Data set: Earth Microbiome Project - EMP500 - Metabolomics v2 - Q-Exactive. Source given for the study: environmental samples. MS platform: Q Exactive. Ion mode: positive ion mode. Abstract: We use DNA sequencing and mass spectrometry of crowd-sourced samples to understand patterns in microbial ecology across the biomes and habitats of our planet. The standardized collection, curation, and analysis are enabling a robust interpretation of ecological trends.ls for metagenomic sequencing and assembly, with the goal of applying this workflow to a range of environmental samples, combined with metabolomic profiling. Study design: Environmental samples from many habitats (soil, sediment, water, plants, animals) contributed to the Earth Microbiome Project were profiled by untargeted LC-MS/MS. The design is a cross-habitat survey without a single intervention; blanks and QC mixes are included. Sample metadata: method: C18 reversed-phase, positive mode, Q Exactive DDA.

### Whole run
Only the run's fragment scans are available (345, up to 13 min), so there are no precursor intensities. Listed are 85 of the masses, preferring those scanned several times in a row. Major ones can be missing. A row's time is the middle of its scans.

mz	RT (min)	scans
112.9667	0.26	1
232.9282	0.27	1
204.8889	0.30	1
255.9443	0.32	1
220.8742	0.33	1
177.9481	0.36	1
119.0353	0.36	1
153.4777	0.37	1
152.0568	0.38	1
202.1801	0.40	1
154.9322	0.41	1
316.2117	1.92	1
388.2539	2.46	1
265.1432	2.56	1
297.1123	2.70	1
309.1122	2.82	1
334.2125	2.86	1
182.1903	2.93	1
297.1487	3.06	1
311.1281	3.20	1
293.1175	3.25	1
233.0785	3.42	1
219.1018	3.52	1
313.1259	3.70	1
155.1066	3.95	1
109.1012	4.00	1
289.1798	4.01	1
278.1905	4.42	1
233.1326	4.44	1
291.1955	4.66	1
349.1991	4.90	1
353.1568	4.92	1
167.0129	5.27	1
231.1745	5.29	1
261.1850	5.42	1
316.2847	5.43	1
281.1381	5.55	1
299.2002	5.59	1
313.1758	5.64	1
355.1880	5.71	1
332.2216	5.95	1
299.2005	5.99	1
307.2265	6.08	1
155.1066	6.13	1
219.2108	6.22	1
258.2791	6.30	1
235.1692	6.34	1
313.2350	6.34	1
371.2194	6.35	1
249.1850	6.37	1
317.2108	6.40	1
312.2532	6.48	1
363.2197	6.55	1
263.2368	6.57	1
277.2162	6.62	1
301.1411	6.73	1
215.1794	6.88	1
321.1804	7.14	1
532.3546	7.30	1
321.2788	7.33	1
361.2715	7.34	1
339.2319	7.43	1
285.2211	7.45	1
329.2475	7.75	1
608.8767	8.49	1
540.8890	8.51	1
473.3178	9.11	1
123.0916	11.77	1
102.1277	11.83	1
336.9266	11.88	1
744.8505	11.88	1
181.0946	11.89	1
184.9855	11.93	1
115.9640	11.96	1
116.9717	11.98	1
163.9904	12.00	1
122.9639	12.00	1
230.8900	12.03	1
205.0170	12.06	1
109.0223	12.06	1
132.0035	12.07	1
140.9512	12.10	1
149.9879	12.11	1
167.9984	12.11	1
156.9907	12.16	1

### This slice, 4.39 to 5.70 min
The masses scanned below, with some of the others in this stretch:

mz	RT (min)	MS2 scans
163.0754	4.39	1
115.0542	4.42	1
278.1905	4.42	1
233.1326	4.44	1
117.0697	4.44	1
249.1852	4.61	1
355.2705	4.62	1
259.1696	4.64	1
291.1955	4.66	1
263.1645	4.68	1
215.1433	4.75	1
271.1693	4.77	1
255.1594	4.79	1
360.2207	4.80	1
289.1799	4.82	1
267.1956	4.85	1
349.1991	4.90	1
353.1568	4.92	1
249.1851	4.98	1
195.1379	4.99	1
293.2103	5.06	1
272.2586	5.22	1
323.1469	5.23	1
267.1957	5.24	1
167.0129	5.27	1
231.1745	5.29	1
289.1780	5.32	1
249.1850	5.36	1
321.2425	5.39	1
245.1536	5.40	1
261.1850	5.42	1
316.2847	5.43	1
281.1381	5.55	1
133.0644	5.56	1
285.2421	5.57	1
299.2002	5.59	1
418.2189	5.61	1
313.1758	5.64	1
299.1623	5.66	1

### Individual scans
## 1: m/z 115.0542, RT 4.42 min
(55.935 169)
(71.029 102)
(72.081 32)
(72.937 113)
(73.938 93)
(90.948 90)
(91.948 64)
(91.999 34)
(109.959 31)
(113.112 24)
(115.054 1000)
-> Reads as inorganic or metal-containing ion. This scan alone may not settle the call.

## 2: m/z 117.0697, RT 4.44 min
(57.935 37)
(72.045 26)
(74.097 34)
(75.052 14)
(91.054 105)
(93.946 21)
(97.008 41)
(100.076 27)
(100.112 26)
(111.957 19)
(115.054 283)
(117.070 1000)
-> Ion formula C9H9+; adduct and structure open.

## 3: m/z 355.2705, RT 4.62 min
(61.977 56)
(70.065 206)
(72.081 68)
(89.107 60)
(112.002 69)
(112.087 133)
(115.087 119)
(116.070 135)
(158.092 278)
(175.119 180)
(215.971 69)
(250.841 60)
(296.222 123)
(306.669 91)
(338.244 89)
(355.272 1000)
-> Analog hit: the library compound | CCCCCCCCCCC(=O)NC(Cc1c[nH]cn1)C(=O)O | [M+NH4]+ | delta +14.0157 | +CH2. That gives C18H31N3O3 ([M+NH4]+). The scaffold is a hypothesis.
Peak assignments: 355.272 C18H35N4O3+ (precursor); 338.244 C18H32N3O3+ loss of NH3; 296.222 C17H30NO3+ loss of CH5N3; 175.119 C6H15N4O2+; 158.092 C6H12N3O2+; 116.070 C5H10NO2+; 115.087 C5H11N2O+; 112.087 C5H10N3+; 70.065 C4H8N+

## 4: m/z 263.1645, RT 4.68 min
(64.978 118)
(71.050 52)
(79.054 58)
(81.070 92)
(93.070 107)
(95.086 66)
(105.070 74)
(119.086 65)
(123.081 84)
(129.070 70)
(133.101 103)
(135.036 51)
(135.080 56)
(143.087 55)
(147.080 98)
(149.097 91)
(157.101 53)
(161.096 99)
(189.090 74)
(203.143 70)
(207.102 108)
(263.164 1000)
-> Ion formula C16H23O3+; adduct and structure open.
Peak assignments: 263.164 C16H23O3+ (precursor); 207.102 C12H15O3+ loss of C4H8; 203.143 C14H19O+ loss of C2H4O2; 189.090 C12H13O2+ loss of C4H10O; 161.096 C11H13O+; 157.101 C12H13+; 149.097 C10H13O+; 147.080 C10H11O+; 135.080 C9H11O+; 133.101 C10H13+; 129.070 C10H9+; 123.081 C8H11O+; 119.086 C9H11+; 105.070 C8H9+; 95.086 C7H11+; 93.070 C7H9+; 81.070 C6H9+; 79.054 C6H7+; 71.050 C4H7O+

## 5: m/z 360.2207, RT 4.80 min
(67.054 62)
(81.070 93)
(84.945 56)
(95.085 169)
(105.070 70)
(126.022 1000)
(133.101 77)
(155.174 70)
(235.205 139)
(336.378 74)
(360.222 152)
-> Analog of FA 17:1 amide of taurine; mass difference -16.0313, -CH4. Likely C18H33NO4S, observed as [M+H]+. The formula is firmer than the structure.
Peak assignments: 360.222 C18H34NO4S+ (precursor); 235.205 C16H27O+; 133.101 C10H13+; 126.022 C2H8NO3S+; 105.070 C8H9+; 95.085 C7H11+; 81.070 C6H9+; 67.054 C5H7+

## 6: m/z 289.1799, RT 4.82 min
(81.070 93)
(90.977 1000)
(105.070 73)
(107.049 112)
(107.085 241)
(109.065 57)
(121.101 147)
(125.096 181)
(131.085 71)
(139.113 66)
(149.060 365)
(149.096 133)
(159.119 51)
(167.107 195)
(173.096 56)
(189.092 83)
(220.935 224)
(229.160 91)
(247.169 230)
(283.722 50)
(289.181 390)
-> Likely formula C18H24O3 ([M+H]+, ion C18H25O3+).
Peak assignments: 289.181 C18H25O3+ (precursor); 247.169 C16H23O2+ loss of C2H2O; 173.096 C12H13O+; 167.107 C10H15O2+; 149.096 C10H13O+; 149.060 C9H9O2+; 139.113 C9H15O+; 131.085 C10H11+; 125.096 C8H13O+; 121.101 C9H13+; 109.065 C7H9O+; 107.085 C8H11+; 107.049 C7H7O+; 105.070 C8H9+; 81.070 C6H9+

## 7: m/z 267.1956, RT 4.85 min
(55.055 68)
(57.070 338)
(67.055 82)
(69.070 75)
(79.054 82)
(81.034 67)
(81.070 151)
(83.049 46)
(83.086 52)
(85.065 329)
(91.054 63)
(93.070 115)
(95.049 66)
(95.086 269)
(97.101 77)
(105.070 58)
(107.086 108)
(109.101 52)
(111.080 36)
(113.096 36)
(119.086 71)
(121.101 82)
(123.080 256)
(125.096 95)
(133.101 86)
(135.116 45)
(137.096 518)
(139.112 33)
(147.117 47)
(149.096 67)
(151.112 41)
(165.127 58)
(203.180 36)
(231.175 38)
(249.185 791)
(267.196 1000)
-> Likely formula C16H26O3 ([M+H]+, ion C16H27O3+).
Peak assignments: 267.196 C16H27O3+ (precursor); 249.185 C16H25O2+ loss of H2O; 203.180 C15H23+ loss of CH2O2 + H2O; 165.127 C11H17O+; 151.112 C10H15O+; 149.096 C10H13O+; 147.117 C11H15+; 139.112 C9H15O+; 137.096 C9H13O+; 135.116 C10H15+; 133.101 C10H13+; 125.096 C8H13O+; 123.080 C8H11O+; 121.101 C9H13+; 119.086 C9H11+; 113.096 C7H13O+; 111.080 C7H11O+; 109.101 C8H13+; 107.086 C8H11+; 105.070 C8H9+; 97.101 C7H13+; 95.086 C7H11+; 95.049 C6H7O+; 93.070 C7H9+; 91.054 C7H7+; 85.065 C5H9O+; 83.086 C6H11+; 83.049 C5H7O+; 81.070 C6H9+; 81.034 C5H5O+; 79.054 C6H7+; 69.070 C5H9+; 67.055 C5H7+; 57.070 C4H9+; 55.055 C4H7+
Chance of each structure for C16H26O3 [M+H]+: 18% 9-(5-propylfuran-2-yl)nonanoic acid, CCCc1ccc(CCCCCCCCC(=O)O)o1; 13% 5-Butyl-2-furanoctanoic acid, CCCCc1ccc(CCCCCCCC(=O)O)o1; 69% none of these

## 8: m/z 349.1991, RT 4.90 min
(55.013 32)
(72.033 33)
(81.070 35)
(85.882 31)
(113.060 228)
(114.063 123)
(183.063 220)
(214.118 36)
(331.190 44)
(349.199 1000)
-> Ion formula probably C18H30NaO5+. This scan alone may not settle the call.
Peak assignments: 349.199 C18H30NaO5+ (precursor); 183.063 C7H12NaO4+; 113.060 C6H9O2+; 81.070 C6H9+

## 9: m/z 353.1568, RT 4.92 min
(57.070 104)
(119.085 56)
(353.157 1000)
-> Likely Tetraethylene glycol dimethacrylate, C=C(C)C(=O)OCCOCCOCCOCCOC(=O)C(=C)C (C16H26O7, [M+Na]+). Another ion of the same compound would help confirm this.
Peak assignments: 353.157 C16H26NaO7+ (precursor); 119.085 C9H11+; 57.070 C4H9+

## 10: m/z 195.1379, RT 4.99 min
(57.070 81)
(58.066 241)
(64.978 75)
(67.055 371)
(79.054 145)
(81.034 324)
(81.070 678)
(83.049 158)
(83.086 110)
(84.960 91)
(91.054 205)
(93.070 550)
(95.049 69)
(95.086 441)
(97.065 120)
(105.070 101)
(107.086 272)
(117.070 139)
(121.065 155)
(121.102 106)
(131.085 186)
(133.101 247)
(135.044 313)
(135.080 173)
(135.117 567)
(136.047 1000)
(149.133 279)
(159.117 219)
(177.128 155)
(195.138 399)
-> Ion formula C12H19O2+; adduct and structure open.
Peak assignments: 195.138 C12H19O2+ (precursor); 177.128 C12H17O+ loss of H2O; 159.117 C12H15+ loss of 2 H2O; 149.133 C11H17+ loss of CH2O2; 135.117 C10H15+ loss of C2H4O2; 135.080 C9H11O+ loss of C3H8O; 133.101 C10H13+ loss of C2H6O2; 131.085 C10H11+; 121.102 C9H13+ loss of C3H6O2; 121.065 C8H9O+ loss of C4H10O; 117.070 C9H9+; 107.086 C8H11+ loss of C4H8O2; 105.070 C8H9+ loss of C4H10O2; 97.065 C6H9O+ loss of C6H10O; 95.086 C7H11+; 95.049 C6H7O+; 93.070 C7H9+; 91.054 C7H7+; 83.086 C6H11+; 83.049 C5H7O+; 81.070 C6H9+; 81.034 C5H5O+; 79.054 C6H7+; 67.055 C5H7+; 57.070 C4H9+

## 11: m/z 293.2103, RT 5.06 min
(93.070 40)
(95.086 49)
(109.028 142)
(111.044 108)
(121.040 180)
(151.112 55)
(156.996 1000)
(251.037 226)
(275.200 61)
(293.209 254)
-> Ion formula probably C18H29O3+. This scan alone may not settle the call. Much of the strong signal is not assigned to this ion.

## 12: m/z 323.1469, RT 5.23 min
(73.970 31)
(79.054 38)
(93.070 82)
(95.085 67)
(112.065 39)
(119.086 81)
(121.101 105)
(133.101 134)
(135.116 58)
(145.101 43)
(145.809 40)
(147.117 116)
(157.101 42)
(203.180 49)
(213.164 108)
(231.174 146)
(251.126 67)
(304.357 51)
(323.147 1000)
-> Ion formula probably C15H24NaO6+. This scan alone may not settle the call.
Peak assignments: 323.147 C15H24NaO6+ (precursor); 251.126 C12H20NaO4+ loss of C3H4O2; 157.101 C12H13+; 147.117 C11H15+; 145.101 C11H13+; 135.116 C10H15+; 133.101 C10H13+; 121.101 C9H13+; 119.086 C9H11+; 95.085 C7H11+; 93.070 C7H9+; 79.054 C6H7+

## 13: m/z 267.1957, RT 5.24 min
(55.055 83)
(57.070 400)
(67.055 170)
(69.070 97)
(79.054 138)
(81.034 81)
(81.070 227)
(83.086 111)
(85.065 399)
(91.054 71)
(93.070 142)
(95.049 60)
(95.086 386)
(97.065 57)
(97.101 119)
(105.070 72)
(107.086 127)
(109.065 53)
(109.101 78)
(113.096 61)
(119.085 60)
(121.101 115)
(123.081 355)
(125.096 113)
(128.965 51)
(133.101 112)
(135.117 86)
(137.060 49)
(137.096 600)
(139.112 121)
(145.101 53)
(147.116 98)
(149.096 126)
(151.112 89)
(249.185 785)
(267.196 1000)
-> Likely formula C16H26O3 ([M+H]+, ion C16H27O3+).
Peak assignments: 267.196 C16H27O3+ (precursor); 249.185 C16H25O2+ loss of H2O; 151.112 C10H15O+; 149.096 C10H13O+; 147.116 C11H15+; 145.101 C11H13+; 139.112 C9H15O+; 137.096 C9H13O+; 137.060 C8H9O2+; 135.117 C10H15+; 133.101 C10H13+; 125.096 C8H13O+; 123.081 C8H11O+; 121.101 C9H13+; 119.085 C9H11+; 113.096 C7H13O+; 109.101 C8H13+; 109.065 C7H9O+; 107.086 C8H11+; 105.070 C8H9+; 97.101 C7H13+; 97.065 C6H9O+; 95.086 C7H11+; 95.049 C6H7O+; 93.070 C7H9+; 91.054 C7H7+; 85.065 C5H9O+; 83.086 C6H11+; 81.070 C6H9+; 81.034 C5H5O+; 79.054 C6H7+; 69.070 C5H9+; 67.055 C5H7+; 57.070 C4H9+; 55.055 C4H7+
Chance of each structure for C16H26O3 [M+H]+: 18% 9-(5-propylfuran-2-yl)nonanoic acid, CCCc1ccc(CCCCCCCCC(=O)O)o1; 13% 5-Butyl-2-furanoctanoic acid, CCCCc1ccc(CCCCCCCC(=O)O)o1; 69% none of these

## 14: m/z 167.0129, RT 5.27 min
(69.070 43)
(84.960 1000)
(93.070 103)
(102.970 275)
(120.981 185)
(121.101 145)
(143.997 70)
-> Reads as inorganic or metal-containing ion.

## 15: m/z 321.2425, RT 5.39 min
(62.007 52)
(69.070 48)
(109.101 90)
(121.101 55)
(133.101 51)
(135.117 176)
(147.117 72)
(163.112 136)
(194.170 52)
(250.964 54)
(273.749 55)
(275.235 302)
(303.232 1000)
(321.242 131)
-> [M+H]+ of C20H32O3; a weak lead is 12,15-Epoxy-13,14-dimethyloctadeca-12,14,16-trienoic acid, CC=Cc1oc(CCCCCCCCCCC(=O)O)c(C)c1C or something close to it.
Peak assignments: 321.242 C20H33O3+ (precursor); 303.232 C20H31O2+ loss of H2O; 163.112 C11H15O+; 147.117 C11H15+; 135.117 C10H15+; 133.101 C10H13+; 121.101 C9H13+; 109.101 C8H13+; 69.070 C5H9+

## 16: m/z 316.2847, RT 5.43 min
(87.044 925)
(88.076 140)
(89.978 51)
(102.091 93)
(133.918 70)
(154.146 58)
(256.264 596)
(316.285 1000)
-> [M+H]+ of C18H37NO3; a weak lead is 2-[dodecyl(2-hydroxyethyl)amino]ethyl acetate, CCCCCCCCCCCCN(CCO)CCOC(C)=O or something close to it.
Peak assignments: 316.285 C18H38NO3+ (precursor); 256.264 C16H34NO+ loss of C2H4O2; 102.091 C5H12NO+; 88.076 C4H10NO+; 87.044 C4H7O2+
Chance of each structure for C18H37NO3 [M+H]+: 35% 2-[dodecyl(2-hydroxyethyl)amino]ethyl acetate, CCCCCCCCCCCCN(CCO)CCOC(C)=O; 65% none of these

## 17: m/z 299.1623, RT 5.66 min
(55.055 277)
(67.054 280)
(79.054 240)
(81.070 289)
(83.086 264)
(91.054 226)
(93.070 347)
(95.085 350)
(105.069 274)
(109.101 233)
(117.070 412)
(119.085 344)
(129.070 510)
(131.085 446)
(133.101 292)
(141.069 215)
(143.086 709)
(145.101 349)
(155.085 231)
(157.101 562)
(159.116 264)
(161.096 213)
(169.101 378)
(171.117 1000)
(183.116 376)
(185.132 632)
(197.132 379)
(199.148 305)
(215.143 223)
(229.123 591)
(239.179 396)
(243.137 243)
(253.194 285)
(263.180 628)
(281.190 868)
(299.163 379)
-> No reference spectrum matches. No confident formula. Low-mass fragments fit 171.117 C13H15+, 169.101 C13H13+, 161.096 C11H13O+, 159.116 C12H15+, 157.101 C12H13+, 155.085 C12H11+, 145.101 C11H13+, 143.086 C11H11+, 141.069 C11H9+, 133.101 C10H13+, 131.085 C10H11+, 129.070 C10H9+, 119.085 C9H11+, 117.070 C9H9+, 105.069 C8H9+, 95.085 C7H11+, 93.070 C7H9+, 91.054 C7H7+, 83.086 C6H11+, 81.070 C6H9+, 79.054 C6H7+, 67.054 C5H7+, 55.055 C4H7+.

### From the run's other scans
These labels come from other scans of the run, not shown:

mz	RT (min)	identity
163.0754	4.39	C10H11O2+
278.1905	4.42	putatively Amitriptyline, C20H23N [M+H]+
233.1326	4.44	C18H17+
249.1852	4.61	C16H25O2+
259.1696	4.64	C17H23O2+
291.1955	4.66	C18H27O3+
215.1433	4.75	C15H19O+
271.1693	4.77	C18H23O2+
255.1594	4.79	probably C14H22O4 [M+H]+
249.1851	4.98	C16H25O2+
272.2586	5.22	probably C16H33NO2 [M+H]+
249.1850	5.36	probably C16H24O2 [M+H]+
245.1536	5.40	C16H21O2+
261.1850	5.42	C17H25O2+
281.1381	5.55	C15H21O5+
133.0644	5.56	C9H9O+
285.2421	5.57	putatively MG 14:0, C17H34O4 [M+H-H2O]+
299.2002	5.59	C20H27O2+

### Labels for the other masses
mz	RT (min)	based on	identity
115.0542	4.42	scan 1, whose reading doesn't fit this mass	unlabelled
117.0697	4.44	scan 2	probably C9H9+
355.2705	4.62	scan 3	probably C18H31N3O3 [M+NH4]+
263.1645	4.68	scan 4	C16H23O3+
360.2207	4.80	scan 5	probably C18H33NO4S [M+H]+
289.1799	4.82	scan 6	probably C18H24O3 [M+H]+
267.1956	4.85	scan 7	probably C16H26O3 [M+H]+
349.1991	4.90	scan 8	tentatively C18H30NaO5+
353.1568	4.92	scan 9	likely Tetraethylene glycol dimethacrylate, C16H26O7 [M+Na]+, usually a lab contaminant
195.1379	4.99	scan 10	C12H19O2+
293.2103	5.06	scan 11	tentatively C18H29O3+ (the spectrum may be mixed)
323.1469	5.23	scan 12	tentatively C15H24NaO6+
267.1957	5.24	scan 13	probably C16H26O3 [M+H]+
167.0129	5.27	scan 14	probably an inorganic or metal-containing ion
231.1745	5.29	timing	probably [M+H-2H2O]+ of the molecule that gives 267.1957 (C16H26O3)
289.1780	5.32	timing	probably [M+Na]+ of the molecule that gives 267.1957 (C16H26O3)
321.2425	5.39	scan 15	tentatively 12,15-Epoxy-13,14-dimethyloctadeca-12,14,16-trienoic acid or an isomer, C20H32O3 [M+H]+
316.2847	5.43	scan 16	tentatively 2-[dodecyl(2-hydroxyethyl)amino]ethyl acetate or an isomer, C18H37NO3 [M+H]+, usually a lab contaminant
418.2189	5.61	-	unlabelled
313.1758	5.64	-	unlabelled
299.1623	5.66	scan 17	unlabelled

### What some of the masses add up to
- At 5.24 min, 3 masses probably come from one molecule, C16H26O3: 267.1957 [M+H]+, 289.1780 [M+Na]+ and 231.1745 [M+H-2H2O]+.